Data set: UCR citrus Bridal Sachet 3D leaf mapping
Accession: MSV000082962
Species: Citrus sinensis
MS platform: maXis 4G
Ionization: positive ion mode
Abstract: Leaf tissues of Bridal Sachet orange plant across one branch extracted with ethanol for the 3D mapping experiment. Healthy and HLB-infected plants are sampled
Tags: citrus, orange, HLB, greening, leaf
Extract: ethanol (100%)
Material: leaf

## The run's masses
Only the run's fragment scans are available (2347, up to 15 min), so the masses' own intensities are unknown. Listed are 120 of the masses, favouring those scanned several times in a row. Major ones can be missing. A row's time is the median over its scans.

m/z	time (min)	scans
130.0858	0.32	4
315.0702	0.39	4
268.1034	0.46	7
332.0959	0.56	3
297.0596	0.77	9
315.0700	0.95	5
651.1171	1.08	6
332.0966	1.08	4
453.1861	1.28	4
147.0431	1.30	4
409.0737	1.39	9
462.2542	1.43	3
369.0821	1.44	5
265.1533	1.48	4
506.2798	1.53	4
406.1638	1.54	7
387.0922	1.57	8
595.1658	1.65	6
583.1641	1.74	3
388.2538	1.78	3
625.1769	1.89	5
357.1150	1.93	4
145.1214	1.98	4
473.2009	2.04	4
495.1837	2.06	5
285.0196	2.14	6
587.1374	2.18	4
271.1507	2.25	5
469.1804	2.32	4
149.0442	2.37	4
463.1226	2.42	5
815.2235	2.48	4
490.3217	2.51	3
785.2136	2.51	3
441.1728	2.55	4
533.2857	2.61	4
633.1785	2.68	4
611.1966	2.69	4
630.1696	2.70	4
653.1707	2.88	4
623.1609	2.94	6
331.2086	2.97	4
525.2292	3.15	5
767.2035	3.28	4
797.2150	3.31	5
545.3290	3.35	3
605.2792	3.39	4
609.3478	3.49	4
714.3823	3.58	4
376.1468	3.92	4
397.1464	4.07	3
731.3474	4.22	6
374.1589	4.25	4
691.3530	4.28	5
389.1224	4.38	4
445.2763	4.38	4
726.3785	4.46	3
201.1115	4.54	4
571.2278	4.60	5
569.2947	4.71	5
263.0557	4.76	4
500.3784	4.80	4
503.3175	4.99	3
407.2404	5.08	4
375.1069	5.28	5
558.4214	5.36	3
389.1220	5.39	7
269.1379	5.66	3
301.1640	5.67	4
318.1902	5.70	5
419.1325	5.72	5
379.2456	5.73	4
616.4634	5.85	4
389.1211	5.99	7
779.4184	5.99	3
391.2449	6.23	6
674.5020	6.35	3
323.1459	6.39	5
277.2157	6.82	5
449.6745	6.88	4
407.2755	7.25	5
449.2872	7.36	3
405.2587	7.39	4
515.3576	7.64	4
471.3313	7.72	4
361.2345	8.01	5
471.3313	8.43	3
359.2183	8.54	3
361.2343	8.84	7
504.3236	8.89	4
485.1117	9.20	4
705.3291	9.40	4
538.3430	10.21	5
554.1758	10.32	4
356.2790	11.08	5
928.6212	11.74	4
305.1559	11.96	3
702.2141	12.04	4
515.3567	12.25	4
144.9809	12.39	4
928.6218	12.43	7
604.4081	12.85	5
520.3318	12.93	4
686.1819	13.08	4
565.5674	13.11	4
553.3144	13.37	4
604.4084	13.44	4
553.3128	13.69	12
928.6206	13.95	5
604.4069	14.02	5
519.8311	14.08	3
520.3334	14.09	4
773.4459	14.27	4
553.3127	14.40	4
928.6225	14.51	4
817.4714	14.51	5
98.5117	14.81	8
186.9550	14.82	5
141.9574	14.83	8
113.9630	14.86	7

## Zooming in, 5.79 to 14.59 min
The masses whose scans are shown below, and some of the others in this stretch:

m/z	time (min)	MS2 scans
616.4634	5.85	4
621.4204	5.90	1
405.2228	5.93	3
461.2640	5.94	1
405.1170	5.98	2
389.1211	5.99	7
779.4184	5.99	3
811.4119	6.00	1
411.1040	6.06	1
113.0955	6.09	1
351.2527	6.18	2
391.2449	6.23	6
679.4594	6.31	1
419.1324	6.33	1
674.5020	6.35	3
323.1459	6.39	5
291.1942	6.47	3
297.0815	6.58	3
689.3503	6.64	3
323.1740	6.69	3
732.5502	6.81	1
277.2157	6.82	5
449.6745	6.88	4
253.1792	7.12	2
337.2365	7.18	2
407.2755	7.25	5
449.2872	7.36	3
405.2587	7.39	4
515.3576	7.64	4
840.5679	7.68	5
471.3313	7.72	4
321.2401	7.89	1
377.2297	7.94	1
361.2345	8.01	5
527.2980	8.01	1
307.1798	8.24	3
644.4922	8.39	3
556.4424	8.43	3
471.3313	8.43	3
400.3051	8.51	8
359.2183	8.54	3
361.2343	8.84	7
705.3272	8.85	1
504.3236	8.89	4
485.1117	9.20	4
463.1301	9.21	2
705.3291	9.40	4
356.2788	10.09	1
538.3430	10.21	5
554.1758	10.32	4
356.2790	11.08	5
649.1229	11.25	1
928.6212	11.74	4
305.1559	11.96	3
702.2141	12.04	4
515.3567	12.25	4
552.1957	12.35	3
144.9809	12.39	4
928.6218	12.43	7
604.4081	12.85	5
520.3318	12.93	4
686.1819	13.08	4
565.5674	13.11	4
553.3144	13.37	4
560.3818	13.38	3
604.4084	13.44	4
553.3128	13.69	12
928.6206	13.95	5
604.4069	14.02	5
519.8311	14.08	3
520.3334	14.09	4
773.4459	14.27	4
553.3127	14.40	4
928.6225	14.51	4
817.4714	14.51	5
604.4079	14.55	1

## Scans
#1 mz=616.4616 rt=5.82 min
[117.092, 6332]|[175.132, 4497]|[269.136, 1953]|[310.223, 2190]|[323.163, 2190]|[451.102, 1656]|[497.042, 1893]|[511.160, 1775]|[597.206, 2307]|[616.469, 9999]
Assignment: Formula: undetermined. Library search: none.

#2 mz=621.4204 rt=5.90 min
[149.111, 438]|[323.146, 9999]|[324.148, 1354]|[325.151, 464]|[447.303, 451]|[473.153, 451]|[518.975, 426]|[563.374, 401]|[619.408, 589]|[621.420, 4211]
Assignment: Tentatively PPG (10), CC(O)COC(C)COC(C)COC(C)COC(C)COC(C)COC(C)COC(C)COC(C)COC(C)CO or a related isomer (C30H62O11, [M+Na]+). Another ion of the same compound would help confirm this.

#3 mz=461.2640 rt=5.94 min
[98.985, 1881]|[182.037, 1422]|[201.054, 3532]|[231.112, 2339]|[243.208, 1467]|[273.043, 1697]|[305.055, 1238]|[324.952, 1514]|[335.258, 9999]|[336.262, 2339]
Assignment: Likely formula C23H41O7P ([M+H]+, ion C23H42O7P+). A better scan would help confirm this.
Structure candidates for C23H41O7P [M+H]+, most likely first: CCC=CCC=CCC=CCCCCCCCC(=O)OCC(O)COP(=O)(O)OCC, p=0.22; CCCCCC=CCC=CCC=CCCCCC(=O)OCC(O)COP(=O)(O)OCC, p=0.20; CCCCCC=CCC=CCC=CCC=CCCCC(O)OCC(O)COP(=O)(O)O, p=0.03; none of these, p=0.55
Peaks: 335.258 C21H35O3+; 243.208 C18H27+; 231.112 C11H20O3P+; 201.054 C12H9O3+

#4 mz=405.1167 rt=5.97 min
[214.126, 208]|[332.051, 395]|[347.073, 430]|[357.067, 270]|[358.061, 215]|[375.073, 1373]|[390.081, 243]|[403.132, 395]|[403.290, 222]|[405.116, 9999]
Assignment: Tentative composition C20H21O9+.

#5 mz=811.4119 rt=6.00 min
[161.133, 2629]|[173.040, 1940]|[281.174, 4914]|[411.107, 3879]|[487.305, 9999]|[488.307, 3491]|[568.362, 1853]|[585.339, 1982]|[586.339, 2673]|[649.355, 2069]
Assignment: Losses from the precursor: C6H10O5 to 649.355, C12H20O10 to 487.305. Formula: undetermined. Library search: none.

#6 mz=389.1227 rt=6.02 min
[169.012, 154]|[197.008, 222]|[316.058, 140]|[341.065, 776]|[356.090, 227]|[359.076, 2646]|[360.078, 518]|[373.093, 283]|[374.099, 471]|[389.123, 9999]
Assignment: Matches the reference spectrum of 5-Demethylnobiletin. Formula C20H20O8, ion [M+H]+, structure COc1ccc(-c2cc(=O)c3c(O)c(OC)c(OC)c(OC)c3o2)cc1OC.
Peaks: 389.123 C20H21O8+ precursor; 373.093 C19H17O8+ (loss of CH4); 359.076 C18H15O8+ (loss of C2H6); 341.065 C18H13O7+; 197.008 C8H5O6+; 169.012 C7H5O5+

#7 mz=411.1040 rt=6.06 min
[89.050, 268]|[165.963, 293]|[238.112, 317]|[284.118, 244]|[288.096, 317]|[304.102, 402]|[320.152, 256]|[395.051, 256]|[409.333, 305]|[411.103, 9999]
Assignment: Elutes with scan 6, and the two masses fit one molecule, C20H20O8, as [M+H]+ there and [M+Na]+ here. So this ion is probably C20H20NaO8+.

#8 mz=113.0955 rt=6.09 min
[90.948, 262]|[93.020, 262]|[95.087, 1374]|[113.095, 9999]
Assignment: Likely formula C7H12O ([M+H]+, ion C7H13O+). A better scan would help confirm this.
Structure candidates for C7H12O [M+H]+, most likely first: 2-methylcyclohexanone, CC1CCCCC1=O, p=0.31; 5-Methyl-5-hexen-2-one, C=C(C)CCC(C)=O, p=0.04; 2-ethyl-4-methylideneoxolane, C=C1COC(CC)C1, p=0.03; none of these, p=0.62
Peaks: 113.095 C7H13O+ precursor; 95.087 C7H11+ (loss of H2O)

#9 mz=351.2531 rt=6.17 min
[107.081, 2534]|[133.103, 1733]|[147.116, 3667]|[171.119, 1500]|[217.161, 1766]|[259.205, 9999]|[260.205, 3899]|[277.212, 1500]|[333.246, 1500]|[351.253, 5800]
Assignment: Ion formula C21H35O4+; adduct and structure open.

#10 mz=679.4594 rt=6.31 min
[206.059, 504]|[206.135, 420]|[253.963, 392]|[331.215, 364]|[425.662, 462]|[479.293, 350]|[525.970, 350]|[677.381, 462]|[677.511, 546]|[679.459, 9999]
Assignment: Tentative composition C33H68NaO12+. Another ion of the same compound would help confirm this.

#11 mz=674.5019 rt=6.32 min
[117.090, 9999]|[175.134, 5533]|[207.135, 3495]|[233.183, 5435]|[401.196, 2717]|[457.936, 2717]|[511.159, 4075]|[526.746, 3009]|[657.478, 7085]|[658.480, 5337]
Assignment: Ion formula C33H72NO12+; adduct and structure open. Another ion of the same compound would help confirm this.

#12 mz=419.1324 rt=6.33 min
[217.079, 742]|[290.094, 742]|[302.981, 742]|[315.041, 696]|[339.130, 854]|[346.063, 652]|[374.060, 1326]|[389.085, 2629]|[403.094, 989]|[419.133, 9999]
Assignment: Tentative composition C21H23O9+.

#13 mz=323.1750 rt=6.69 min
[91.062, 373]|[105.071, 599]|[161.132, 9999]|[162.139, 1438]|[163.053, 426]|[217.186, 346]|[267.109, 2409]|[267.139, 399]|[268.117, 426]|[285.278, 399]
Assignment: Likely formula C20H22N2O2 ([M+H]+, ion C20H23N2O2+).
Structure candidates for C20H22N2O2 [M+H]+, most likely first: 4-[2-(4-tert-butylphenyl)ethoxy]-1H-quinazolin-2-one, CC(C)(C)c1ccc(CCOc2nc(=O)[nH]c3ccccc23)cc1, p=0.10; CC(C)(C)c1ccc(CCOc2ncnc3cc(O)ccc23)cc1 (in silico), p=0.05; CC(C)(C)c1ccc(CCn2c(=O)[nH]c3ccccc3c2=O)cc1 (in silico), p=0.03; none of these, p=0.82
Peaks: 163.053 C13H7+; 161.132 C12H17+; 105.071 C8H9+

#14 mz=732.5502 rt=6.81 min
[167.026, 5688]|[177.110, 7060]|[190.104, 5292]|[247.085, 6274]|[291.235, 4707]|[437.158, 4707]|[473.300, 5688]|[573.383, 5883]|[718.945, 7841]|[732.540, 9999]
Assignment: Tentative composition C36H78NO13+. Another ion of the same compound would help confirm this.

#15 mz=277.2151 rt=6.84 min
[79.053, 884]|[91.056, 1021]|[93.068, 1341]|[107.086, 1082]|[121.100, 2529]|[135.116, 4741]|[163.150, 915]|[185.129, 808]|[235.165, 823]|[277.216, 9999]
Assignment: Ion formula C18H29O2+; adduct and structure open.
Peaks: 277.216 C18H29O2+ precursor; 135.116 C10H15+; 121.100 C9H13+; 107.086 C8H11+; 93.068 C7H9+; 79.053 C6H7+

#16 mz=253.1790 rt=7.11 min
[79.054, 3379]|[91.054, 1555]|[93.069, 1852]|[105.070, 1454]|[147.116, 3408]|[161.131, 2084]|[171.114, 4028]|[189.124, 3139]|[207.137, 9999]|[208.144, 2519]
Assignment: Ion formula C15H25O3+; adduct and structure open.
Peaks: 207.137 C13H19O2+ (loss of C2H6O); 161.131 C12H17+ (loss of C3H8O3); 147.116 C11H15+; 105.070 C8H9+; 93.069 C7H9+; 91.054 C7H7+; 79.054 C6H7+

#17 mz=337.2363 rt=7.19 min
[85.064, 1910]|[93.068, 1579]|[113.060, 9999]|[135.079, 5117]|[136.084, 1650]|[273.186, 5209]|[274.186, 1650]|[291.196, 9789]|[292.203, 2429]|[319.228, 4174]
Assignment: Ion formula C20H33O4+; adduct and structure open.
Peaks: 319.228 C20H31O3+ (loss of H2O); 291.196 C18H27O3+ (loss of C2H6O); 273.186 C18H25O2+; 135.079 C9H11O+; 113.060 C6H9O2+; 93.068 C7H9+; 85.064 C5H9O+

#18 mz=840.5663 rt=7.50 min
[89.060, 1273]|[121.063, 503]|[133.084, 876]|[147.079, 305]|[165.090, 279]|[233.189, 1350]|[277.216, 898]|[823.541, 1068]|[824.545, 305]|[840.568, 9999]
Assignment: Likely formula C42H78O15 ([M+NH4]+, ion C42H82NO15+).
Structure candidates for C42H78O15 [M+NH4]+, most likely first: CCCCCCCCc1ccc(OCCOCCOCCOCCOCCOCCOCCOCCOCCOCCOCCOCCOCCOCCO)cc1, p=0.18; Triton X-100.14, CC(C)(C)CC(C)(C)c1ccc(OCCOCCOCCOCCOCCOCCOCCOCCOCCOCCOCCOCCOCCOCCO)cc1, p=0.16; none of these, p=0.66
Peaks: 840.568 C42H82NO15+ precursor; 823.541 C42H79O15+ (loss of NH3); 277.216 C18H29O2+; 233.189 C16H25O+; 165.090 C10H13O2+; 147.079 C10H11O+; 133.084 C6H13O3+; 121.063 C8H9O+; 89.060 C4H9O2+

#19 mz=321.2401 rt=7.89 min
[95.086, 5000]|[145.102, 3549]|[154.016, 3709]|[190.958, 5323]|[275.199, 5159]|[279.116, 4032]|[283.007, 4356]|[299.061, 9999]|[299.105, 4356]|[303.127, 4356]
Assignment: Tentative composition C20H33O3+. A better scan would help confirm this.

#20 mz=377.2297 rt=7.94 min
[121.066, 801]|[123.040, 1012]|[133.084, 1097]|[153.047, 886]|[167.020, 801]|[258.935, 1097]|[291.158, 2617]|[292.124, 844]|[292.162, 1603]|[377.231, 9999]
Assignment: Tentative composition C20H34NaO5+.

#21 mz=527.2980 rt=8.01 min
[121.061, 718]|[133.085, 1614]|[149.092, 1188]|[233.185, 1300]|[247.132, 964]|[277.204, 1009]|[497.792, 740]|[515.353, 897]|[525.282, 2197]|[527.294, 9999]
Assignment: Formula: undetermined. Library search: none.

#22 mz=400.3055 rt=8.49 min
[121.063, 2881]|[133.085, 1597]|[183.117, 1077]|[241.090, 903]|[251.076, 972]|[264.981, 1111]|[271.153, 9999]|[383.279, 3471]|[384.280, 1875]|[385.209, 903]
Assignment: Ion formula C22H42NO5+; adduct and structure open.
Peaks: 383.279 C22H39O5+ (loss of NH3); 271.153 C14H23O5+; 183.117 C14H15+

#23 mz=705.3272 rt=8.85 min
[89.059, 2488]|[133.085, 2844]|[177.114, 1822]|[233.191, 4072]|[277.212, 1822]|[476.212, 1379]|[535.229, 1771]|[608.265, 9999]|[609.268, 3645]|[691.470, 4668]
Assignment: Low-mass fragments fit 89.059 C4H9O2+. Formula: undetermined. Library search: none.

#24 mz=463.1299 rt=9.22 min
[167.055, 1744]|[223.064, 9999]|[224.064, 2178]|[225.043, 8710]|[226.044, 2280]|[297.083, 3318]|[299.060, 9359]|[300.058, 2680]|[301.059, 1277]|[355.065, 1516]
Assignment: Reads as siloxane background ion.

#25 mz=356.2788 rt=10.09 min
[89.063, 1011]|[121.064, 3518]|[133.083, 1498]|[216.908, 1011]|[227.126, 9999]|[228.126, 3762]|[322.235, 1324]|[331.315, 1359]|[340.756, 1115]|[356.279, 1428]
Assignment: Ion formula C20H38NO4+; adduct and structure open.
Peaks: 356.279 C20H38NO4+ precursor; 322.235 C19H32NO3+; 227.126 C12H19O4+; 121.064 C8H9O+

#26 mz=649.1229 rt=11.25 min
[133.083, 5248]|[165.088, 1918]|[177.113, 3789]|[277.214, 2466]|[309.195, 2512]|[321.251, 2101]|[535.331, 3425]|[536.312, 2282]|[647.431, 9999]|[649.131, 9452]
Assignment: Formula: undetermined. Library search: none.

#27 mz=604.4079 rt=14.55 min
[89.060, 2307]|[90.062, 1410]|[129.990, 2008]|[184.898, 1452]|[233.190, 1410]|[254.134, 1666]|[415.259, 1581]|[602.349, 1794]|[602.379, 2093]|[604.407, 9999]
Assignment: Tentative composition C28H62NO10S+. The call may need more than this one scan.

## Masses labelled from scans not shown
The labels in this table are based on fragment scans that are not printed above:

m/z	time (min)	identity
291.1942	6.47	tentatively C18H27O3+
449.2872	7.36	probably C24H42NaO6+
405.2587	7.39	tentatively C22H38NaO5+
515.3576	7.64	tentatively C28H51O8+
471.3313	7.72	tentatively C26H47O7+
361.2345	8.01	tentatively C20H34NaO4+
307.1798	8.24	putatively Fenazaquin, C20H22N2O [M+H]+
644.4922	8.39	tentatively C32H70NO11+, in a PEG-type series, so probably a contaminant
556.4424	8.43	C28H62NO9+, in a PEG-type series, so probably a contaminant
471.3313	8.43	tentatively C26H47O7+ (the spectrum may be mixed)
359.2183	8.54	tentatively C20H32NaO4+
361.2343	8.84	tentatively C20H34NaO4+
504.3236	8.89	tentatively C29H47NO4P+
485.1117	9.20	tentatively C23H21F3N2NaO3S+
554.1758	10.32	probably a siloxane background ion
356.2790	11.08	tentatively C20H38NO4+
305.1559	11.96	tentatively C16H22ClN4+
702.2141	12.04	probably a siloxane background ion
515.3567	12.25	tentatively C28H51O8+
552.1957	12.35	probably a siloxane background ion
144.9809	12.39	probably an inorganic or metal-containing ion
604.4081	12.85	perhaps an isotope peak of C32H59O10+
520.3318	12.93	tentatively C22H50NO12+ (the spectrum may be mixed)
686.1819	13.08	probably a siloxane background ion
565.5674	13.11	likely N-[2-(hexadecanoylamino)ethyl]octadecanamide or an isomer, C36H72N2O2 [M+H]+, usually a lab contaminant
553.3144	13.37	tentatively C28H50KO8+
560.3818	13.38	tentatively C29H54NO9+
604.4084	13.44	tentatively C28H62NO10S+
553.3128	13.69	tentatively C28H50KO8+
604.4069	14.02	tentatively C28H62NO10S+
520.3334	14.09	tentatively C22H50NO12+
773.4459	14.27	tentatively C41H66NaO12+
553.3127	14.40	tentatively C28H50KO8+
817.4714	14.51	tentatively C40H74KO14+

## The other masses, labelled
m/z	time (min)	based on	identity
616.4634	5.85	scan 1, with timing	probably [M+NH4]+ of the molecule that gives 621.4204 (tentatively PPG (10) or an isomer), usually a lab contaminant
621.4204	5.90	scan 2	tentatively PPG (10) or an isomer, C30H62O11 [M+Na]+, usually a lab contaminant
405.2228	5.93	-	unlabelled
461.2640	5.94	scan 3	probably C23H41O7P [M+H]+
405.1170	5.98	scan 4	tentatively C20H21O9+
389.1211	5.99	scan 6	putatively 5-Demethylnobiletin, C20H20O8 [M+H]+
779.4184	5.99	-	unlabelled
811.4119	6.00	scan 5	unlabelled
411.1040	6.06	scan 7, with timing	probably [M+Na]+ of the molecule that gives 389.1211 (putatively 5-Demethylnobiletin)
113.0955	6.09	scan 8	probably C7H12O [M+H]+
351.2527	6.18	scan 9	probably C21H35O4+
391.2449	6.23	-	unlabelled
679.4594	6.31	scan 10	tentatively C33H68NaO12+
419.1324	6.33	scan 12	tentatively C21H23O9+
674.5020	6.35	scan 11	probably C33H72NO12+
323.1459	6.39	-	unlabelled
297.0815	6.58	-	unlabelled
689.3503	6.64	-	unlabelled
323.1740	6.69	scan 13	probably C20H22N2O2 [M+H]+
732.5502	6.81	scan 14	tentatively C36H78NO13+
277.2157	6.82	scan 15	C18H29O2+
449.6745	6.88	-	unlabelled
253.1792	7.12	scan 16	C15H25O3+
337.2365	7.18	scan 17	C20H33O4+
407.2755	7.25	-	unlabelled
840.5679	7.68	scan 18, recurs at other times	probably C42H78O15 [M+NH4]+ (perhaps background, or a peak's tail)
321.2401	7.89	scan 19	tentatively C20H33O3+
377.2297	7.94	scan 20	tentatively C20H34NaO5+
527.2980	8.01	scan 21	unlabelled
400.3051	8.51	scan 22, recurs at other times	C22H42NO5+ (perhaps background, or a peak's tail)
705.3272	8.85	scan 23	unlabelled
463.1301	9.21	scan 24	probably a siloxane background ion
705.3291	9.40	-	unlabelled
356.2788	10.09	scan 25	C20H38NO4+
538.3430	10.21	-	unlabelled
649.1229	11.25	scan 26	unlabelled
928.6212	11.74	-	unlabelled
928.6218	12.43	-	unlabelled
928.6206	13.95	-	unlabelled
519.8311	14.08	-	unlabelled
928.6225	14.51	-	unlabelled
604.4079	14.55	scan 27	tentatively C28H62NO10S+

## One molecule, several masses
- At 5.90 min, 2 masses probably come from one molecule, tentatively PPG (10) or an isomer (C30H62O11), usually a lab contaminant: 621.4204 [M+Na]+ and 616.4634 [M+NH4]+.
- At 5.99 min, 2 masses probably come from one molecule, putatively 5-Demethylnobiletin (C20H20O8): 389.1211 [M+H]+ and 411.1040 [M+Na]+.